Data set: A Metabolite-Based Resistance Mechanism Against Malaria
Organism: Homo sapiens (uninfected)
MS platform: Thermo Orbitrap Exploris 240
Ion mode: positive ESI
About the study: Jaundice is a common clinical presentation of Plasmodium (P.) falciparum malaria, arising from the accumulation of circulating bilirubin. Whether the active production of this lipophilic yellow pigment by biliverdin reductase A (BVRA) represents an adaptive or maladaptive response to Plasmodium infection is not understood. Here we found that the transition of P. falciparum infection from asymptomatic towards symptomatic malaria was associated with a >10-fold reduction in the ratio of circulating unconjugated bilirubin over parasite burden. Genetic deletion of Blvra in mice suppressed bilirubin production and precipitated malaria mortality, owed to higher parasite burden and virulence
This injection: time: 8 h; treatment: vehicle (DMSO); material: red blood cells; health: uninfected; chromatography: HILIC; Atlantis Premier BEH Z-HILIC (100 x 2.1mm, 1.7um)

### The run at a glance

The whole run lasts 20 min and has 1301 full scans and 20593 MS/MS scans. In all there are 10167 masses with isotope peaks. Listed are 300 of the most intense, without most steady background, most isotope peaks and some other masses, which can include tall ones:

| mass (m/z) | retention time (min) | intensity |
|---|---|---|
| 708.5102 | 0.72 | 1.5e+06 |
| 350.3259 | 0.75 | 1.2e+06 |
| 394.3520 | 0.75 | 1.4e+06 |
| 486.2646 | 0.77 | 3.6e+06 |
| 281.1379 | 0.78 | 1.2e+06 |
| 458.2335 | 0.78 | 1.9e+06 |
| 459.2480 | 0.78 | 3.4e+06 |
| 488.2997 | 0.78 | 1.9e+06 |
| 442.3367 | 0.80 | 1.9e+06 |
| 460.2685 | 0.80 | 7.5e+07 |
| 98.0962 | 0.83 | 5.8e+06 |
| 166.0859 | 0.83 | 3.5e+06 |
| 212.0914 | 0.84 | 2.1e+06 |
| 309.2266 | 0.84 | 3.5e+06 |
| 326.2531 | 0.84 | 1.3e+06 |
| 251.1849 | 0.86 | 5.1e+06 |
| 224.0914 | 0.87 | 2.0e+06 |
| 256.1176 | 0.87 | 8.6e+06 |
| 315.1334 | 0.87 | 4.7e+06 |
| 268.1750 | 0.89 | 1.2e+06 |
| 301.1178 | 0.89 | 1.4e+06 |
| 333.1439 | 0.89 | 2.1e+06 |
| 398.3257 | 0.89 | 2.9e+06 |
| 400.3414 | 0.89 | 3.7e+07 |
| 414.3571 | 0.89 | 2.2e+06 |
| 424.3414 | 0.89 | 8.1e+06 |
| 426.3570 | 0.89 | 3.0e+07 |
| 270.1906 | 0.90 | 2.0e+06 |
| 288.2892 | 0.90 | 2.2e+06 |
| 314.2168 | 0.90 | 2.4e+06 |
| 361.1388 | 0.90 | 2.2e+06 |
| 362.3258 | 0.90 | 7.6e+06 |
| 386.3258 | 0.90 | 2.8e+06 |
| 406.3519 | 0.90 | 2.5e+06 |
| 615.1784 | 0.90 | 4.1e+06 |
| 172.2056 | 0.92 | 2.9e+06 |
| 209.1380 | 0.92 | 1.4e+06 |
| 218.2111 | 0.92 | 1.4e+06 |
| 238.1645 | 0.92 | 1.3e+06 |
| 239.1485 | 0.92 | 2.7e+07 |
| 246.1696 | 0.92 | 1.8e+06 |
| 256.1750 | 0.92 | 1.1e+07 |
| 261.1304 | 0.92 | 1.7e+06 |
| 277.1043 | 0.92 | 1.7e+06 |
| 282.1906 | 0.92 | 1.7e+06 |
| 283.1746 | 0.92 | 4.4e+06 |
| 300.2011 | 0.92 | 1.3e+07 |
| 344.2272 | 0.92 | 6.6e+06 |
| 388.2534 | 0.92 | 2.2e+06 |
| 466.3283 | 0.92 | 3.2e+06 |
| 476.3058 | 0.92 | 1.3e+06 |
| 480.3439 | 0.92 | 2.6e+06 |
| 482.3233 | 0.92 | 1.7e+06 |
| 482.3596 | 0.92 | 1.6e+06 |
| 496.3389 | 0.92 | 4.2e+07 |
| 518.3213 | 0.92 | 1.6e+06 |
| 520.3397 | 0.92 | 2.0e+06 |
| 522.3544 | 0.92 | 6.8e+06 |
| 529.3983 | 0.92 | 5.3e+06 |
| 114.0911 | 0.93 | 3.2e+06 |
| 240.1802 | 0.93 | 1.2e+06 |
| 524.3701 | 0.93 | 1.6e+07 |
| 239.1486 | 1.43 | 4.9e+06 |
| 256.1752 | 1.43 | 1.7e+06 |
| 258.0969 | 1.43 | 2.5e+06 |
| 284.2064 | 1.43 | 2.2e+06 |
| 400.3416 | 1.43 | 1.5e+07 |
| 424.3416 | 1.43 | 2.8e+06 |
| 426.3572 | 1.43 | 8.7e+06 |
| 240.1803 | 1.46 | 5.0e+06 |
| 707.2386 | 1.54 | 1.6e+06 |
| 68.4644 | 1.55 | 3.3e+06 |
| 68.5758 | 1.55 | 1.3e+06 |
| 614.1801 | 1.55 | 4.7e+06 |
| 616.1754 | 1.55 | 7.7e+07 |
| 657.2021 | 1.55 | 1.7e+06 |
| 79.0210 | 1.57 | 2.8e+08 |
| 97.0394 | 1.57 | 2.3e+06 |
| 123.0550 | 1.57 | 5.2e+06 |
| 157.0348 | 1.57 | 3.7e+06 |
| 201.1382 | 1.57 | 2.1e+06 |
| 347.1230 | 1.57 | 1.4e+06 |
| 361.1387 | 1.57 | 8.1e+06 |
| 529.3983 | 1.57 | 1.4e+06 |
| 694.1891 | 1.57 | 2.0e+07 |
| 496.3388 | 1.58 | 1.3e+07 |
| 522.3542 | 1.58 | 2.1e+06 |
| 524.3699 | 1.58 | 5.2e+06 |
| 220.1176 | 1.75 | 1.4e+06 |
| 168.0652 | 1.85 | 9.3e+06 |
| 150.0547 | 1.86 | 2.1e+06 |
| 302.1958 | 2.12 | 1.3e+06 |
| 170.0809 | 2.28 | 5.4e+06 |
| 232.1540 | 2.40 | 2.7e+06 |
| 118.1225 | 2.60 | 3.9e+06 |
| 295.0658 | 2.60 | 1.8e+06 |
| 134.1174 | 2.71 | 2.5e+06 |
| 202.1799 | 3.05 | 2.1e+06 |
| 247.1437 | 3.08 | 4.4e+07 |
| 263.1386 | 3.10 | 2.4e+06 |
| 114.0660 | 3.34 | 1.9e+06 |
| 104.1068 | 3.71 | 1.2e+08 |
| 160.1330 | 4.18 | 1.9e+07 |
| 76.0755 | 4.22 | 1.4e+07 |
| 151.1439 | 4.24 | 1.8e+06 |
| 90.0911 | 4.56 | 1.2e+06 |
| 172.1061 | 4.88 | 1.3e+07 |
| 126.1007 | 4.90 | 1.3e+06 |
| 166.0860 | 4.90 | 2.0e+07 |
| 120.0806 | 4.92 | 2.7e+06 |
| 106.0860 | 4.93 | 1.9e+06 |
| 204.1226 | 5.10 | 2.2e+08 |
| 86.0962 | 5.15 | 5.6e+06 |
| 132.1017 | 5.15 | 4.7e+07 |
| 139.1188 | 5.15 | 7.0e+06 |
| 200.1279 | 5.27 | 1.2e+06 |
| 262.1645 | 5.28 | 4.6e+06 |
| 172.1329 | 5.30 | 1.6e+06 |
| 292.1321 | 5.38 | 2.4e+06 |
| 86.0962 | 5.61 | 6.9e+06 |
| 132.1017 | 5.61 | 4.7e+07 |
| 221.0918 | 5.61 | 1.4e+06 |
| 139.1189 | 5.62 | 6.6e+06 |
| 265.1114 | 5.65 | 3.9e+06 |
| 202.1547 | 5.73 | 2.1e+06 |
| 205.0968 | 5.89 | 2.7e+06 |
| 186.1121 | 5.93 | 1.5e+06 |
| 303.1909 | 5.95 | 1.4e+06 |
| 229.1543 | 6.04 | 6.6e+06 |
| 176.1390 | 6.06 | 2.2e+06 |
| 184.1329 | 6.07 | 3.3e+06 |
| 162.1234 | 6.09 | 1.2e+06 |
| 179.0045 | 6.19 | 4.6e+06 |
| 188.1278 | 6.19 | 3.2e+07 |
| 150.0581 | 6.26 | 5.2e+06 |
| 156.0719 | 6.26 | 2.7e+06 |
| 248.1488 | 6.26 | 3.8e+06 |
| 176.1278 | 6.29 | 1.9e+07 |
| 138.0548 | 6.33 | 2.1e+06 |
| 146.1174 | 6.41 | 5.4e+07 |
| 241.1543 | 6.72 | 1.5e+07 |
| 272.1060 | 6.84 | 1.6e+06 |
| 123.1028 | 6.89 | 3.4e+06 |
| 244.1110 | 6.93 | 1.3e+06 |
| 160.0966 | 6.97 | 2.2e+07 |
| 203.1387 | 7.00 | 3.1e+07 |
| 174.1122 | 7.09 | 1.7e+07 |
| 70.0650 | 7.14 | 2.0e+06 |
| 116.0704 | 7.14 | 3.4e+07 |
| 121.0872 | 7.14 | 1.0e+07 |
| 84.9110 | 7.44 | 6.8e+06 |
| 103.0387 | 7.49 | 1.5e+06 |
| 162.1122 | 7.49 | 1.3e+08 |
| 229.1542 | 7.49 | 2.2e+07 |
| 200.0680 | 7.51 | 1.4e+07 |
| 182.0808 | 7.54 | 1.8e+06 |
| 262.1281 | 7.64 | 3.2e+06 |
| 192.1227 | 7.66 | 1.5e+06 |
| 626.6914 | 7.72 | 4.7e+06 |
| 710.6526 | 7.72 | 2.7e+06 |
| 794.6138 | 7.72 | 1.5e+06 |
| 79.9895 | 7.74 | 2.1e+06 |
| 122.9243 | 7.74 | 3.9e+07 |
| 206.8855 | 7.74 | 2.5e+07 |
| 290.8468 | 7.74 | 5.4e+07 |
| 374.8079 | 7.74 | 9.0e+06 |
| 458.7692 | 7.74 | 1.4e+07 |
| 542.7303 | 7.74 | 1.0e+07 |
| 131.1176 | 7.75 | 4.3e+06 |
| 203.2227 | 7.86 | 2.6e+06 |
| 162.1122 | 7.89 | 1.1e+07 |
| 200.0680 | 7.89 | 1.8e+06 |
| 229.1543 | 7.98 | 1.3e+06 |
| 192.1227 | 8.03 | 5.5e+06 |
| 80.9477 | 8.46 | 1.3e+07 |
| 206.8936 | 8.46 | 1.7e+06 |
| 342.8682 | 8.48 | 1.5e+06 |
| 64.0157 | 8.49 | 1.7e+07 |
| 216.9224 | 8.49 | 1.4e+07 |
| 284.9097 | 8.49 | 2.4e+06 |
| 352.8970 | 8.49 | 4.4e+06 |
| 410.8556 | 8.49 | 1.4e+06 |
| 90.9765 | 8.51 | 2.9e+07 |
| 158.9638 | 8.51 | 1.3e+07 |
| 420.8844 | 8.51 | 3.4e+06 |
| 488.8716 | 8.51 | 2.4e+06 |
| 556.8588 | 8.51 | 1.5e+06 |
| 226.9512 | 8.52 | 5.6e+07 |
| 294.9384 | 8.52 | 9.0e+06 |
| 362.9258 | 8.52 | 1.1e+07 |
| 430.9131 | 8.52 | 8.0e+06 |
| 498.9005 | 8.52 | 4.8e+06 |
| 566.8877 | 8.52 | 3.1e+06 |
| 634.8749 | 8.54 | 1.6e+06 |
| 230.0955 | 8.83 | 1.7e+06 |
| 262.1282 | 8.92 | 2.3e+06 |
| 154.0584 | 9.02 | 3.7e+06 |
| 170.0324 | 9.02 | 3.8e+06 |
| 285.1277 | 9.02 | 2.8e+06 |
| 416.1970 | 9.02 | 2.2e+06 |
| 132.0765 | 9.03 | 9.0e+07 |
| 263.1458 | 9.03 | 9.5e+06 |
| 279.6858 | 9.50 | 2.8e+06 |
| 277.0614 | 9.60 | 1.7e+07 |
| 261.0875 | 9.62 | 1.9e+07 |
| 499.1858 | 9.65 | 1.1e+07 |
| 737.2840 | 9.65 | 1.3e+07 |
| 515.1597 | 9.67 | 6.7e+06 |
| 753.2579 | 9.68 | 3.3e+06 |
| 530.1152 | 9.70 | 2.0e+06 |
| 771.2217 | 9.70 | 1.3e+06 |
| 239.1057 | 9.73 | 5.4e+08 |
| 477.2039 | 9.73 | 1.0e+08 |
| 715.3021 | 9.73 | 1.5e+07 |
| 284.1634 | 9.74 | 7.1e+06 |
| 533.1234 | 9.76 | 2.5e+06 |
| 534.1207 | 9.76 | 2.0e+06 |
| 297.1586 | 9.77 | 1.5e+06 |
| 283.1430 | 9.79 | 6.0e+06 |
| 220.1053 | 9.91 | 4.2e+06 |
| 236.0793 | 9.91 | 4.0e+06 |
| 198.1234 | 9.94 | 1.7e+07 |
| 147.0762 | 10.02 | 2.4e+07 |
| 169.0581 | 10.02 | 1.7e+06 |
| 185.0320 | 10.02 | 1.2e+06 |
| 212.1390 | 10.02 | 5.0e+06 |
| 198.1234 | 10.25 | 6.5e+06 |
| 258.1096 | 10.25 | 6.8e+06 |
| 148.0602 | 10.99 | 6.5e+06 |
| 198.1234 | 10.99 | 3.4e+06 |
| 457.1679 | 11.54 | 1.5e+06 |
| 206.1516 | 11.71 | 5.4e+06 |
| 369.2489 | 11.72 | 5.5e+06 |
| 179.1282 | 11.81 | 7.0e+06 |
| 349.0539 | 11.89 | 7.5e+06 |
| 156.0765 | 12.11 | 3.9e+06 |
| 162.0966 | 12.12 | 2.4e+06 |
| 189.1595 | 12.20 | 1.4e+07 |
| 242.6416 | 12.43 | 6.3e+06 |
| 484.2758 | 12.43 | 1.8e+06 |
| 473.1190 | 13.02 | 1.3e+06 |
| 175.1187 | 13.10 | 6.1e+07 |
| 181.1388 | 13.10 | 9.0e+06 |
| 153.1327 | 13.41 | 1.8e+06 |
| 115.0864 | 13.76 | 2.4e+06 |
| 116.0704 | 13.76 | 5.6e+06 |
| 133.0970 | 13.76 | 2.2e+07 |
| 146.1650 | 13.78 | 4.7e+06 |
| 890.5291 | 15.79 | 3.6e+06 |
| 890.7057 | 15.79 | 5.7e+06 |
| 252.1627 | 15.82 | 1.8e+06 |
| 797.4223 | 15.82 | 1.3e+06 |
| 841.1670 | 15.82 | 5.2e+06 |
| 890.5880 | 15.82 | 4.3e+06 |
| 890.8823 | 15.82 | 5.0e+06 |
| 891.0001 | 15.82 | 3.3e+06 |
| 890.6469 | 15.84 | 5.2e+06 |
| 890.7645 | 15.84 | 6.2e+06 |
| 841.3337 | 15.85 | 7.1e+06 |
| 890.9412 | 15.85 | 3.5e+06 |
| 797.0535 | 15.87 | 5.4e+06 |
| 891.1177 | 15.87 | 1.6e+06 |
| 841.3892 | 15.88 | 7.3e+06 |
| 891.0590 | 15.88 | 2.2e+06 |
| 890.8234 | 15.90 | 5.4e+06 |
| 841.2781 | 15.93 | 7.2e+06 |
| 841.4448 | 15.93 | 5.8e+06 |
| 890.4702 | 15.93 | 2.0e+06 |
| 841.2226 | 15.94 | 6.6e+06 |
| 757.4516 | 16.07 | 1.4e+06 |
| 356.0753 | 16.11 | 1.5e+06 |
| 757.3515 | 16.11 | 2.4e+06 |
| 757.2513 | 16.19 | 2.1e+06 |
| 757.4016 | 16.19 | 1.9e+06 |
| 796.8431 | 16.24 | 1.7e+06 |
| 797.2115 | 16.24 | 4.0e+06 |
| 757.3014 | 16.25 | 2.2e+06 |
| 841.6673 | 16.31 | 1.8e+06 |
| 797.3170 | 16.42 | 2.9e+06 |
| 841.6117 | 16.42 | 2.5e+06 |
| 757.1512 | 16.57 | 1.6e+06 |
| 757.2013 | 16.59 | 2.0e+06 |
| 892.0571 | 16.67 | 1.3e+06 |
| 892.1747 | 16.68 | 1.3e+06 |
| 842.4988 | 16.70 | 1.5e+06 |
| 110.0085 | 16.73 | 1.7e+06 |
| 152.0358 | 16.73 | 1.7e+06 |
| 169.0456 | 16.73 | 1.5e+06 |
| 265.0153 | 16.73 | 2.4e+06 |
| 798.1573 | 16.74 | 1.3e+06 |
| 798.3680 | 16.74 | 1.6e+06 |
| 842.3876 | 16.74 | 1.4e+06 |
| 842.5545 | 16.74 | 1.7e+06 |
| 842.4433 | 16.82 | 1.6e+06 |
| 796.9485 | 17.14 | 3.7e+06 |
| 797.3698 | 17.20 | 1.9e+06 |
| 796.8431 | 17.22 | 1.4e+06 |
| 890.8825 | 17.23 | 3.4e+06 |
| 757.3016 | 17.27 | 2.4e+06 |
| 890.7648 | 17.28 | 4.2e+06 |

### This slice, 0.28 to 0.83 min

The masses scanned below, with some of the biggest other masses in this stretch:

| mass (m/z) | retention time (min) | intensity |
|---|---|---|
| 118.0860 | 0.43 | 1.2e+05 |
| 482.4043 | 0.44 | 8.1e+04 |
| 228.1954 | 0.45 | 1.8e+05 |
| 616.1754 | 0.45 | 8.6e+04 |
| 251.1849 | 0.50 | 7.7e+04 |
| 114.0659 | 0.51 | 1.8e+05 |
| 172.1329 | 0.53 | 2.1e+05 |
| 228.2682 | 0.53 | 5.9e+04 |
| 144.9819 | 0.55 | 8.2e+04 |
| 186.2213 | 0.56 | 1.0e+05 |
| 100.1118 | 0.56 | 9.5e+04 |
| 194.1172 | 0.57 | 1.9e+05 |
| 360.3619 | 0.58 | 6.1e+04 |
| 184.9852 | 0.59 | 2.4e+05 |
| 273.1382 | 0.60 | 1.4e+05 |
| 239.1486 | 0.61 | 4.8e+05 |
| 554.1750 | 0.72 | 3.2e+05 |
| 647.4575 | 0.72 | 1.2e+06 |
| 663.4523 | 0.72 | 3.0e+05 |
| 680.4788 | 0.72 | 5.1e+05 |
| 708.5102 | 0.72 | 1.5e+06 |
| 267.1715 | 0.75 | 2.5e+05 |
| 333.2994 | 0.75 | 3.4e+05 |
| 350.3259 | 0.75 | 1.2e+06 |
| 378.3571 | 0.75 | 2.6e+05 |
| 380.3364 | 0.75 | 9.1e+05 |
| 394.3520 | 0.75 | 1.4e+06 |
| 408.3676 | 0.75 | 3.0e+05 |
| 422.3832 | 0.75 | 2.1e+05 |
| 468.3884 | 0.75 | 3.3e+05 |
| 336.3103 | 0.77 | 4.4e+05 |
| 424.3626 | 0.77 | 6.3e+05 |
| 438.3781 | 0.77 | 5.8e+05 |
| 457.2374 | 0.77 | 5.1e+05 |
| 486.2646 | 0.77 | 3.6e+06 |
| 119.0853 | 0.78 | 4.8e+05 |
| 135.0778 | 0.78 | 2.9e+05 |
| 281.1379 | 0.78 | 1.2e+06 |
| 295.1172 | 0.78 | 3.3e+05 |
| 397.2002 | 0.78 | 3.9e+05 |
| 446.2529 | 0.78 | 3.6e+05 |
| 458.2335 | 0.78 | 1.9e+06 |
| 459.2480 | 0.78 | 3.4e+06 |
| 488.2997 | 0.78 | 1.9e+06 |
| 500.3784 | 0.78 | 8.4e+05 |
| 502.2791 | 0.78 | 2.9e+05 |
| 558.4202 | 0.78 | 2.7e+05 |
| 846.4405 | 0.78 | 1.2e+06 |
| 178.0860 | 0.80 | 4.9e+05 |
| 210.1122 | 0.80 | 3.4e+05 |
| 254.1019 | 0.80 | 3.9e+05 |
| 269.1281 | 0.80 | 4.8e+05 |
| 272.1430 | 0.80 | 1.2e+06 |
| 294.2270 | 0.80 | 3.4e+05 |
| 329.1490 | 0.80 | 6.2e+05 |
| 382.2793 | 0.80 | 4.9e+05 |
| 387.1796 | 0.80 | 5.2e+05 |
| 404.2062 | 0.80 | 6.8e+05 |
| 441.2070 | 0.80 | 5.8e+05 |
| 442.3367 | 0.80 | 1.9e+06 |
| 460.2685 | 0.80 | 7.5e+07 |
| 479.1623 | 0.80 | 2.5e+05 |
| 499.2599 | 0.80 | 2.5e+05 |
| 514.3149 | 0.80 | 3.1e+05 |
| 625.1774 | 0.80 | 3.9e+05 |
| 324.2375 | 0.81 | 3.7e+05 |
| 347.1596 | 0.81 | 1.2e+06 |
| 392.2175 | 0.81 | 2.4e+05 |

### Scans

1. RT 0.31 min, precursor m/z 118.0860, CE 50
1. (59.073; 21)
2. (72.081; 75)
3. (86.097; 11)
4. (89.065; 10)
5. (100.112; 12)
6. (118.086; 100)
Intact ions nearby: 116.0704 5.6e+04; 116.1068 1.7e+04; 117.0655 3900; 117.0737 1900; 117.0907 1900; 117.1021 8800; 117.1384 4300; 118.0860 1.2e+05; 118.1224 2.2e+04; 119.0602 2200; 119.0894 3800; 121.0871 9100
Ion formula C5H12NO2+; adduct and structure open. (p = 1.00). Likely class: Carboxylic acids and derivatives.
Peaks:
  118.086: precursor
  72.081: C4H10N+ (CH2O2 lost)

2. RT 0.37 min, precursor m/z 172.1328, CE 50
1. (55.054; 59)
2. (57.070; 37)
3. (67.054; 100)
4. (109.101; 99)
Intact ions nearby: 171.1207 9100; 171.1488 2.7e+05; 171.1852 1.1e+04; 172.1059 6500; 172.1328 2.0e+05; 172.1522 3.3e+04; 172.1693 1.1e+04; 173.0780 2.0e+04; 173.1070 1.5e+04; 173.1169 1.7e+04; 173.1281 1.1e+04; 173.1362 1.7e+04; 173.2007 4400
Ion formula C9H18NO2+; adduct and structure open. (p = 1.00).
Peaks:
  109.101: C8H13+ (CH5NO2 lost)
  67.054: C5H7+ (C4H11NO2 lost)
  57.070: C4H9+ (C5H9NO2 lost)
  55.054: C4H7+ (C5H11NO2 lost)

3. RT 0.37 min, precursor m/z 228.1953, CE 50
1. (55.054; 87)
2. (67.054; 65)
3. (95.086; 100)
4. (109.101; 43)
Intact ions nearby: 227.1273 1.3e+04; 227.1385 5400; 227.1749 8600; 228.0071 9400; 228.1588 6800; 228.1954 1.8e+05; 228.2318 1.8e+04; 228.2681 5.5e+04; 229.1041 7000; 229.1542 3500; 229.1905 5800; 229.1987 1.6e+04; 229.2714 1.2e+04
Ion formula C13H26NO2+; adduct and structure open. (p = 0.99).
Peaks:
  109.101: C8H13+ (C5H13NO2 lost)
  95.086: C7H11+ (C6H15NO2 lost)
  67.054: C5H7+ (C8H19NO2 lost)
  55.054: C4H7+ (C9H19NO2 lost)

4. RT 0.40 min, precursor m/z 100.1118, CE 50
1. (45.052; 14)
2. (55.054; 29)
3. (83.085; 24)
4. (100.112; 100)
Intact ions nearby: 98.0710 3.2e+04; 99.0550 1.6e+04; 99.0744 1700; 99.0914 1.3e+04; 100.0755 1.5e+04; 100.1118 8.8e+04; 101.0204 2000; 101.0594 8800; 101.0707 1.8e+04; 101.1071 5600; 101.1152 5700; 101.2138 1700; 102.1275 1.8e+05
Ion formula C6H14N+; adduct and structure open. (p = 1.00).
Peaks:
  100.112: precursor
  83.085: C6H11+ (NH3 lost)
  55.054: C4H7+ (C2H7N lost)

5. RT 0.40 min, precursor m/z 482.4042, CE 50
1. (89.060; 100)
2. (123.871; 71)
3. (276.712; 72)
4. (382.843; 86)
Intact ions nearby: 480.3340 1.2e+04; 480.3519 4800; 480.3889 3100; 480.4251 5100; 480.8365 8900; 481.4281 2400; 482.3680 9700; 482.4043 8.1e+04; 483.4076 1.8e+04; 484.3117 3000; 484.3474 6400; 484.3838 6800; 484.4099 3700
Ion formula C25H56NO7+; adduct and structure open. A better scan would help confirm this. Much of the strong signal is not assigned to this ion.

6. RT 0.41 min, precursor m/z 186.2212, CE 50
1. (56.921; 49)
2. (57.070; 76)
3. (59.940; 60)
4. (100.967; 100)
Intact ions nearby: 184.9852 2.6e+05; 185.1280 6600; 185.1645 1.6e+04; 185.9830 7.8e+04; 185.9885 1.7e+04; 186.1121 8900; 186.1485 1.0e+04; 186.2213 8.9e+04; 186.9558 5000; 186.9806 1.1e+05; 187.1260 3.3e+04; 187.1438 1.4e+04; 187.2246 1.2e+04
Best ion formula, uncertain: C12H28N+. Much of the strong signal is not assigned to this ion. The spectrum may be mixed.

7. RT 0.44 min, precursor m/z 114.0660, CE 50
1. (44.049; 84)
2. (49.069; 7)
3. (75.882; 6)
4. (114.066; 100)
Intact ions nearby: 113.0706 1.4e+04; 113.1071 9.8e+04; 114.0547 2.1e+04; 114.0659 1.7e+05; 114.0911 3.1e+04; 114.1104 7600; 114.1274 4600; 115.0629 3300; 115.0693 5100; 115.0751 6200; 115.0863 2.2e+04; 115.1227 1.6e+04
C4H8N3O+; most likely C4H7N3O as [M+H]+. No structure assigned. (p = 0.80).
Chance of each structure for C4H7N3O [M+H]+:
  Creatinine, CN1CC(=O)NC1=N: 0.37
  none of these: 0.63
Peaks:
  114.066: precursor
  44.049: C2H6N+ (C2H2N2O lost)

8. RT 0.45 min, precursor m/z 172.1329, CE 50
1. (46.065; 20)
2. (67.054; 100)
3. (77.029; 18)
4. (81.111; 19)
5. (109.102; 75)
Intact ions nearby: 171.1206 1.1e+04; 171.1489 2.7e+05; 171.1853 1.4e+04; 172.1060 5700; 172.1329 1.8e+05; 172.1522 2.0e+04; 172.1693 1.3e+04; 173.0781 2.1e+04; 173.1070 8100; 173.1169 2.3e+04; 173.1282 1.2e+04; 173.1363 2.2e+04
C9H18NO2+; most likely C9H17NO2 as [M+H]+. No structure assigned. (p = 0.90).
Chance of each structure for C9H17NO2 [M+H]+:
  1-Amino-4-ethylcyclohexanecarboxylic acid, CCC1CCC(N)(C(=O)O)CC1: 0.29
  none of these: 0.71
Peaks:
  109.102: C8H13+ (CH5NO2 lost)
  67.054: C5H7+ (C4H11NO2 lost)
  46.065: C2H8N+ (C7H10O2 lost)

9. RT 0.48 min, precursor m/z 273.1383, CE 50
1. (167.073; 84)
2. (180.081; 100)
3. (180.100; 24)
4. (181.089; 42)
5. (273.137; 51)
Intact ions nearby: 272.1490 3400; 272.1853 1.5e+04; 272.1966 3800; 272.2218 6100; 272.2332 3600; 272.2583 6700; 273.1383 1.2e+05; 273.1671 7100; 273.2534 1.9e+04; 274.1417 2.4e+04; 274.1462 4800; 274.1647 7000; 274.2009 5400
Best ion formula, uncertain: C19H17N2+. (p = 0.89).
Peaks:
  273.137: precursor
  181.089: C13H11N+•
  180.081: C13H10N+ (C6H7N lost)
  167.073: C12H9N+•

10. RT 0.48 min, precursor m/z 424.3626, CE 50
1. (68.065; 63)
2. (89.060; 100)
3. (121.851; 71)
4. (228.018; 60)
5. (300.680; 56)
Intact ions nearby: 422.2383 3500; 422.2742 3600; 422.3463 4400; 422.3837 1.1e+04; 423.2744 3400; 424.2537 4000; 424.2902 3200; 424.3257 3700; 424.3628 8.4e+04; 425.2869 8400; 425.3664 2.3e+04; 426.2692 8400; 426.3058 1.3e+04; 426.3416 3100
Best ion formula, uncertain: C22H50NO6+. A better scan would help confirm this. Much of the strong signal is not assigned to this ion.

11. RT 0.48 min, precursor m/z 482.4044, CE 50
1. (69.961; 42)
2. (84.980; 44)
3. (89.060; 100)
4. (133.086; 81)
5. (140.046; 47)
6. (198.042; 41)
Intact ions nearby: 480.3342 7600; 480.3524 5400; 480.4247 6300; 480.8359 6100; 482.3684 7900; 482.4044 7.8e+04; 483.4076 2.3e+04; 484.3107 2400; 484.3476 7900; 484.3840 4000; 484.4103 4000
C25H56NO7+; most likely C25H52O7 as [M+NH4]+. No structure assigned. (p = 0.91). Likely class: Organooxygen compounds. A better scan would help confirm this.
Chance of each structure for C25H52O7 [M+NH4]+:
  CCCCCCCCCCCCCOCCOCCOCCOCCOCCOCCO: 0.46
  CC(C)CCCCCCCCCCOCCOCCOCCOCCOCCOCCO: 0.03
  none of these: 0.51
Peaks:
  140.046: C7H8O3+•

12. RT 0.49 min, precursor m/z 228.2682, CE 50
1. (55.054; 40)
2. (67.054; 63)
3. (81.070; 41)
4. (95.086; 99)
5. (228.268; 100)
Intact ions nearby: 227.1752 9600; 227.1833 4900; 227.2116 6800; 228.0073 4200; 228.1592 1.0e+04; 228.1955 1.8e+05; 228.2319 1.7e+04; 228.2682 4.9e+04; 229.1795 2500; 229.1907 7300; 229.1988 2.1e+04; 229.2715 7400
Best ion formula, uncertain: C15H34N+. The spectrum may be mixed.

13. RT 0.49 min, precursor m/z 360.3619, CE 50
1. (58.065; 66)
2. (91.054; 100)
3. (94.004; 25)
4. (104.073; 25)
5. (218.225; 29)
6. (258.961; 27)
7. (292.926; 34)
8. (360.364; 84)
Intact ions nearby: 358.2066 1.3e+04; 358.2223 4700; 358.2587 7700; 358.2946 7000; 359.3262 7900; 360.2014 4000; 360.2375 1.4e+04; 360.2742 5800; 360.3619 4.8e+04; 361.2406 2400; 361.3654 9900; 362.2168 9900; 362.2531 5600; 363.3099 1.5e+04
Tentatively Cetalkonium, CCCCCCCCCCCCCCCC[N+](C)(C)Cc1ccccc1 or a related isomer (C25H46N, [M]+). (p = 0.61). Likely class: Benzene and substituted derivatives.
Peaks:
  360.364: precursor
  91.054: C7H7+
  58.065: C3H8N+

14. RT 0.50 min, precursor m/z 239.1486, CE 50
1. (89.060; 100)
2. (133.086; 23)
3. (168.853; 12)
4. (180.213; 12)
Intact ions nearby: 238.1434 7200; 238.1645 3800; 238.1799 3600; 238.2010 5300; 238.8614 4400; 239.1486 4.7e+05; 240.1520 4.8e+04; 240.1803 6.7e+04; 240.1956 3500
[M+H]+ of C10H22O6; best candidate, uncertain: pentaethylene glycol, OCCOCCOCCOCCOCCO. (p = 0.52).
Chance of each structure for C10H22O6 [M+H]+:
  pentaethylene glycol, OCCOCCOCCOCCOCCO: 0.52
  none of these: 0.48
Peaks:
  133.086: C6H13O3+ (C4H10O3 lost)
  89.060: C4H9O2+ (C6H14O4 lost)

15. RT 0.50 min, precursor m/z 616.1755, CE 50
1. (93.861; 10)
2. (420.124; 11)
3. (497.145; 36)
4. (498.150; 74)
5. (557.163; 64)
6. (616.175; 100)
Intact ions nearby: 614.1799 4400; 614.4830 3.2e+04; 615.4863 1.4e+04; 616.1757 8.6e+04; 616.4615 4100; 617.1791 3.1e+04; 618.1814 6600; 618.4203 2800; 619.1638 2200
Candidate ion formulas, none certain: C24H36NNaO14P+, score 0.12.

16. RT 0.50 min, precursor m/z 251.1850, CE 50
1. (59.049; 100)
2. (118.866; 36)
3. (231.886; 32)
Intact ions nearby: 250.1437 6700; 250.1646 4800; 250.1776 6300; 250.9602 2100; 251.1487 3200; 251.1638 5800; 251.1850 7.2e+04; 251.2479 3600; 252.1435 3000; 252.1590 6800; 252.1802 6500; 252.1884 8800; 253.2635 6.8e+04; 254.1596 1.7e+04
Best ion formula, uncertain: C12H27O5+. (p = 0.79).
Peaks:
  59.049: C3H7O+ (C9H20O4 lost)

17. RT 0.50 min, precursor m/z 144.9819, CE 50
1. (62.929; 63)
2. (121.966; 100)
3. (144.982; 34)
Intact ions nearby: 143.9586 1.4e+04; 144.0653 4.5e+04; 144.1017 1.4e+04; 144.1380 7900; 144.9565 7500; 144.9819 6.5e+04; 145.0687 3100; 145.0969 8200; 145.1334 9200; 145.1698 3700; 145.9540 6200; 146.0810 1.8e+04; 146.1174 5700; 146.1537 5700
Reads as inorganic or metal-containing ion. (p = 0.80)

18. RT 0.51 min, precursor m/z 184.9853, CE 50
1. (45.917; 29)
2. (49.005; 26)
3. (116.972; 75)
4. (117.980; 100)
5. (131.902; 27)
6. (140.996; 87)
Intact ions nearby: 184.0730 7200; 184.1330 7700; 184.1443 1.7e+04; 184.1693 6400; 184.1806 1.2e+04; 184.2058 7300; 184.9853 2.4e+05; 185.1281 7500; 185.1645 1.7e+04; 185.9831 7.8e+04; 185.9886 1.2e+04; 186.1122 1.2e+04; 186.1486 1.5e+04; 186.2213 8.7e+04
Reads as inorganic or metal-containing ion. (p = 0.65)

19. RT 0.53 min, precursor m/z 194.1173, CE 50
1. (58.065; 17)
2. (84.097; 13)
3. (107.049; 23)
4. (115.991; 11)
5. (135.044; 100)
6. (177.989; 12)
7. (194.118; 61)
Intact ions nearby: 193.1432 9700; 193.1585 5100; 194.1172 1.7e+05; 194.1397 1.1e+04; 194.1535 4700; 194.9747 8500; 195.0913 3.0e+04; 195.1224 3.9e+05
Losses from the precursor: C3H9N to 135.044. Fragments with one fitting formula: 107.049 C7H7O+, 58.065 C3H8N+.

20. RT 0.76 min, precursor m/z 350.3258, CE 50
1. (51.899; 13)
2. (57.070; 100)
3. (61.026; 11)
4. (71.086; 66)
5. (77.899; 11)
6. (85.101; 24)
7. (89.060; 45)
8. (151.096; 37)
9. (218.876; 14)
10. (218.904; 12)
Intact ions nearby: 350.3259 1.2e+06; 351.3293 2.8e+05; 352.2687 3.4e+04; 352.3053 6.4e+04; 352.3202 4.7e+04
C19H44NO4+; most likely C19H40O4 as [M+NH4]+. No structure assigned. (p = 0.94). Likely class: Organooxygen compounds.
Chance of each structure for C19H40O4 [M+NH4]+:
  2-[2-(2-tridecoxyethoxy)ethoxy]ethanol, CCCCCCCCCCCCCOCCOCCOCCO: 0.46
  2-[2-[2-(11-methyldodecoxy)ethoxy]ethoxy]ethanol, CC(C)CCCCCCCCCCOCCOCCOCCO: 0.07
  none of these: 0.47
Peaks:
  151.096: C6H15O4+ (C13H29N lost)
  85.101: C6H13+
  71.086: C5H11+
  57.070: C4H9+

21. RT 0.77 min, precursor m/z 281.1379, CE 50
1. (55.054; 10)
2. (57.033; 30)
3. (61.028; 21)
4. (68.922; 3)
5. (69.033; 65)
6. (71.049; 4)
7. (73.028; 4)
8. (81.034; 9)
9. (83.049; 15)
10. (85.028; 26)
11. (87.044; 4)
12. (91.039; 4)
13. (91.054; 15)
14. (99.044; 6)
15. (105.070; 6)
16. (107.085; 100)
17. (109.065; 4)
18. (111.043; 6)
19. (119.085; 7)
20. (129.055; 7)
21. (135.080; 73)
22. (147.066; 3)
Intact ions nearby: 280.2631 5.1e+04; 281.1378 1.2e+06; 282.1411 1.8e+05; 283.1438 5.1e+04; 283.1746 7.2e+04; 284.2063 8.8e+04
Ion formula C15H21O5+; adduct and structure open. (p = 1.00).
Chance of each structure for C15H22O6 [M+H-H2O]+:
  Cc1ccc(C2OC(CO)C(O)C(C(O)CO)O2)cc1C: 0.27
  Cc1ccc(C2OCC(O)C(C(O)C(O)CO)O2)cc1C: 0.09
  Cc1ccc(C2OCC(O)C(C(O)C(O)CO)O2)c(C)c1: 0.07
  none of these: 0.57
Peaks:
  135.080: C9H11O+ (C6H10O4 lost)
  129.055: C6H9O3+ (C9H12O2 lost)
  119.085: C9H11+ (C6H10O5 lost)
  111.043: C6H7O2+ (C9H14O3 lost)
  107.085: C8H11+ (C7H10O5 lost)
  105.070: C8H9+ (C7H12O5 lost)
  99.044: C5H7O2+ (C10H14O3 lost)
  91.054: C7H7+ (C8H14O5 lost)
  91.039: C3H7O3+ (C12H14O2 lost)
  87.044: C4H7O2+ (C11H14O3 lost)
  85.028: C4H5O2+ (C11H16O3 lost)
  83.049: C5H7O+ (C10H14O4 lost)
  81.034: C5H5O+
  69.033: C4H5O+
  61.028: C2H5O2+
  57.033: C3H5O+
  55.054: C4H7+

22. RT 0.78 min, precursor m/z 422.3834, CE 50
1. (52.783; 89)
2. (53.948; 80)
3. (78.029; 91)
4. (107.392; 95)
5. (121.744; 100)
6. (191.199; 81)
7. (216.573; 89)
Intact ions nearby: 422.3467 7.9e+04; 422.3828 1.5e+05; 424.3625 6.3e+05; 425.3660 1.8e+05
Ion formula C23H52NO5+; adduct and structure open. A better scan would help confirm this. Much of the strong signal is not assigned to this ion.

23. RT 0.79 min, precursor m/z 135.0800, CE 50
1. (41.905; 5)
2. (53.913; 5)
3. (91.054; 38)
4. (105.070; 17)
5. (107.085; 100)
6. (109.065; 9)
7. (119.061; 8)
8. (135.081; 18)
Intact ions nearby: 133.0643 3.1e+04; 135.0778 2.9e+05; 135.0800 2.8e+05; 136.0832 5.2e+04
Ion formula C9H11O+; adduct and structure open. May be an in-source fragment. (p = 1.00).
Peaks:
  135.081: precursor
  109.065: C7H9O+ (C2H2 lost)
  107.085: C8H11+ (CO lost)
  105.070: C8H9+ (CH2O lost)
  91.054: C7H7+ (C2H4O lost)

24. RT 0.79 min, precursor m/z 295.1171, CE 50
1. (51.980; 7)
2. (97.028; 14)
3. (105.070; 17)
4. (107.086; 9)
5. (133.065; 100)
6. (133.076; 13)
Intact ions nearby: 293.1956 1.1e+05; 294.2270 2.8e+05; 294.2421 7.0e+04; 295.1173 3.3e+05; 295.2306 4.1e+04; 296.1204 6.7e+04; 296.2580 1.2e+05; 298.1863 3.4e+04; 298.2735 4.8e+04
Ion formula C15H19O6+; adduct and structure open. (p = 1.00).
Peaks:
  133.065: C9H9O+ (C6H10O5 lost)
  107.086: C8H11+ (C7H8O6 lost)
  105.070: C8H9+ (C7H10O6 lost)
  97.028: C5H5O2+ (C10H14O4 lost)

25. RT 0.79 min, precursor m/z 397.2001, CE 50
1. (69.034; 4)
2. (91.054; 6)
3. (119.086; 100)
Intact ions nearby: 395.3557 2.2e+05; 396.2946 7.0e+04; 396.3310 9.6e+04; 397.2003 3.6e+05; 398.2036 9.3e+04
Ion formula C24H29O5+; adduct and structure open. (p = 0.96).
Peaks:
  119.086: C9H11+
  91.054: C7H7+
  69.034: C4H5O+

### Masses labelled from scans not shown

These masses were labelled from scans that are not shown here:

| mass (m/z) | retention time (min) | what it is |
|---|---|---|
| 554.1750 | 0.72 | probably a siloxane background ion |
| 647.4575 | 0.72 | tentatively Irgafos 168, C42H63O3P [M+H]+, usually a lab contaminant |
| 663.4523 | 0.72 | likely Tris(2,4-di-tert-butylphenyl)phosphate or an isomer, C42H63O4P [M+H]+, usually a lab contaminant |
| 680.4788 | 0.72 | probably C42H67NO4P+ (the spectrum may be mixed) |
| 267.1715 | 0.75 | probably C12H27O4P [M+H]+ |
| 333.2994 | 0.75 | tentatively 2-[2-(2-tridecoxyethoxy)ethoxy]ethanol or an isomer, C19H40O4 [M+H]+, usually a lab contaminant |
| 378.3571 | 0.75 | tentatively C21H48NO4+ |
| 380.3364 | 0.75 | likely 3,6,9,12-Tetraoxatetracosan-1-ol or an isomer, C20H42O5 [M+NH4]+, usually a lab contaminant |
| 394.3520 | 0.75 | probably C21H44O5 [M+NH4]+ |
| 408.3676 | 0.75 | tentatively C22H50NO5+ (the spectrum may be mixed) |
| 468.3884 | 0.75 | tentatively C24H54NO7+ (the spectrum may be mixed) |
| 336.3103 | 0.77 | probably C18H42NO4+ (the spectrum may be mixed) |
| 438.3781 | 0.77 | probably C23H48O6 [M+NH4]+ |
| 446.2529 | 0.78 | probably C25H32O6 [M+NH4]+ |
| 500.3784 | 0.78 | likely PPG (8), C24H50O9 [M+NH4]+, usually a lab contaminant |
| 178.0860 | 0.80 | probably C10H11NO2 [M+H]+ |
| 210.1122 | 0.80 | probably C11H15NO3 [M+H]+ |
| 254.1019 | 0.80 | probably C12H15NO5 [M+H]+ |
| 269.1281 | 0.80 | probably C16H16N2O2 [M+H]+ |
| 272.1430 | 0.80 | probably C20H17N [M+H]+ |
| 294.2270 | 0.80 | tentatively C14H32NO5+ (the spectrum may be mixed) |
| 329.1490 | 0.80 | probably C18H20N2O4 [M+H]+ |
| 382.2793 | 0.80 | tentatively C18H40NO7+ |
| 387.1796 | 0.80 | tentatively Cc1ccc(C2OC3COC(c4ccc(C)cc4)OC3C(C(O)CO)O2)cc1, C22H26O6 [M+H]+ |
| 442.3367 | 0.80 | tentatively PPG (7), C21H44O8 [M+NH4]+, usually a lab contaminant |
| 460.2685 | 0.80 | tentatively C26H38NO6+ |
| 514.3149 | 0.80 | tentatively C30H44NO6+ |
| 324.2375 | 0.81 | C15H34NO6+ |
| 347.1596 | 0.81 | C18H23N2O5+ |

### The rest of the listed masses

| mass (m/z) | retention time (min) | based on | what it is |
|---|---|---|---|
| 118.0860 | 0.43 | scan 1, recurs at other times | C5H12NO2+ (perhaps background, or a peak's tail) |
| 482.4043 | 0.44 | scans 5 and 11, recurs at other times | probably C25H52O7 [M+NH4]+ (perhaps background, or a peak's tail) |
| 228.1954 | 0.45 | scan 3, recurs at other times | C13H26NO2+ (perhaps background, or a peak's tail) |
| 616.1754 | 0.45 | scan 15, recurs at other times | not assigned (perhaps background, or a peak's tail) |
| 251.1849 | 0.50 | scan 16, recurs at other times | tentatively C12H27O5+ (perhaps background, or a peak's tail) |
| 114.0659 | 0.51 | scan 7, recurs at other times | probably C4H7N3O [M+H]+ (perhaps background, or a peak's tail) |
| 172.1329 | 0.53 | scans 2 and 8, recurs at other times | probably C9H17NO2 [M+H]+ (perhaps background, or a peak's tail) |
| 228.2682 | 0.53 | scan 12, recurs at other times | tentatively C15H34N+ (the spectrum may be mixed) (perhaps background, or a peak's tail) |
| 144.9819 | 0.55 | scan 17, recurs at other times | probably an inorganic or metal-containing ion (perhaps background, or a peak's tail) |
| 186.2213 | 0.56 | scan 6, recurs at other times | tentatively C12H28N+ (the spectrum may be mixed) (perhaps background, or a peak's tail) |
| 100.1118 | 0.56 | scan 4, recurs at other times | C6H14N+ (perhaps background, or a peak's tail) |
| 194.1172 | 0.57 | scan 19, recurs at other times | not assigned (perhaps background, or a peak's tail) |
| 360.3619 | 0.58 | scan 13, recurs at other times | tentatively Cetalkonium or an isomer, C25H46N [M]+, usually a lab contaminant (perhaps background, or a peak's tail) |
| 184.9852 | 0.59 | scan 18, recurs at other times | probably an inorganic or metal-containing ion (perhaps background, or a peak's tail) |
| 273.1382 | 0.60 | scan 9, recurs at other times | tentatively C19H17N2+ (perhaps background, or a peak's tail) |
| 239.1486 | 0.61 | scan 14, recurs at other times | tentatively pentaethylene glycol, C10H22O6 [M+H]+, usually a lab contaminant (perhaps background, or a peak's tail) |
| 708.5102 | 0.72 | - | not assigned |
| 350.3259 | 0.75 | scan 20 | probably C19H40O4 [M+NH4]+ |
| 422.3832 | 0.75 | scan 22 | probably C23H52NO5+ (the spectrum may be mixed) |
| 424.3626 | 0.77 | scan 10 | tentatively C22H50NO6+ (the spectrum may be mixed) |
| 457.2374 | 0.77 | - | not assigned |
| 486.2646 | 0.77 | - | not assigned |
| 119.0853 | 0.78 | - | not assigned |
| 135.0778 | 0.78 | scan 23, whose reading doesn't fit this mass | not assigned |
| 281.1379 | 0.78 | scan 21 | C15H21O5+ |
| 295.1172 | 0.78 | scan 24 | C15H19O6+ |
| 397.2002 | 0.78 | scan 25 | C24H29O5+ |
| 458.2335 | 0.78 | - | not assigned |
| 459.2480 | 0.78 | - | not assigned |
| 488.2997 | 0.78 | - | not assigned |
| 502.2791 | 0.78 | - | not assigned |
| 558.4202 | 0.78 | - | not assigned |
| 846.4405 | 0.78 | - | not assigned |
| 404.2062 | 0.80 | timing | probably [M+NH4]+ of the molecule that gives 387.1796 (C22H26O6) |
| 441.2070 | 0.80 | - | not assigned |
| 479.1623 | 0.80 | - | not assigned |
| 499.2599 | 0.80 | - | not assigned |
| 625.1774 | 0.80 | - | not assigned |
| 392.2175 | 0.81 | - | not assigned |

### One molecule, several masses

- At 0.80 min, 2 masses probably come from one molecule, tentatively Cc1ccc(C2OC3COC(c4ccc(C)cc4)OC3C(C(O)CO)O2)cc1 (C22H26O6): 387.1796 [M+H]+ and 404.2062 [M+NH4]+.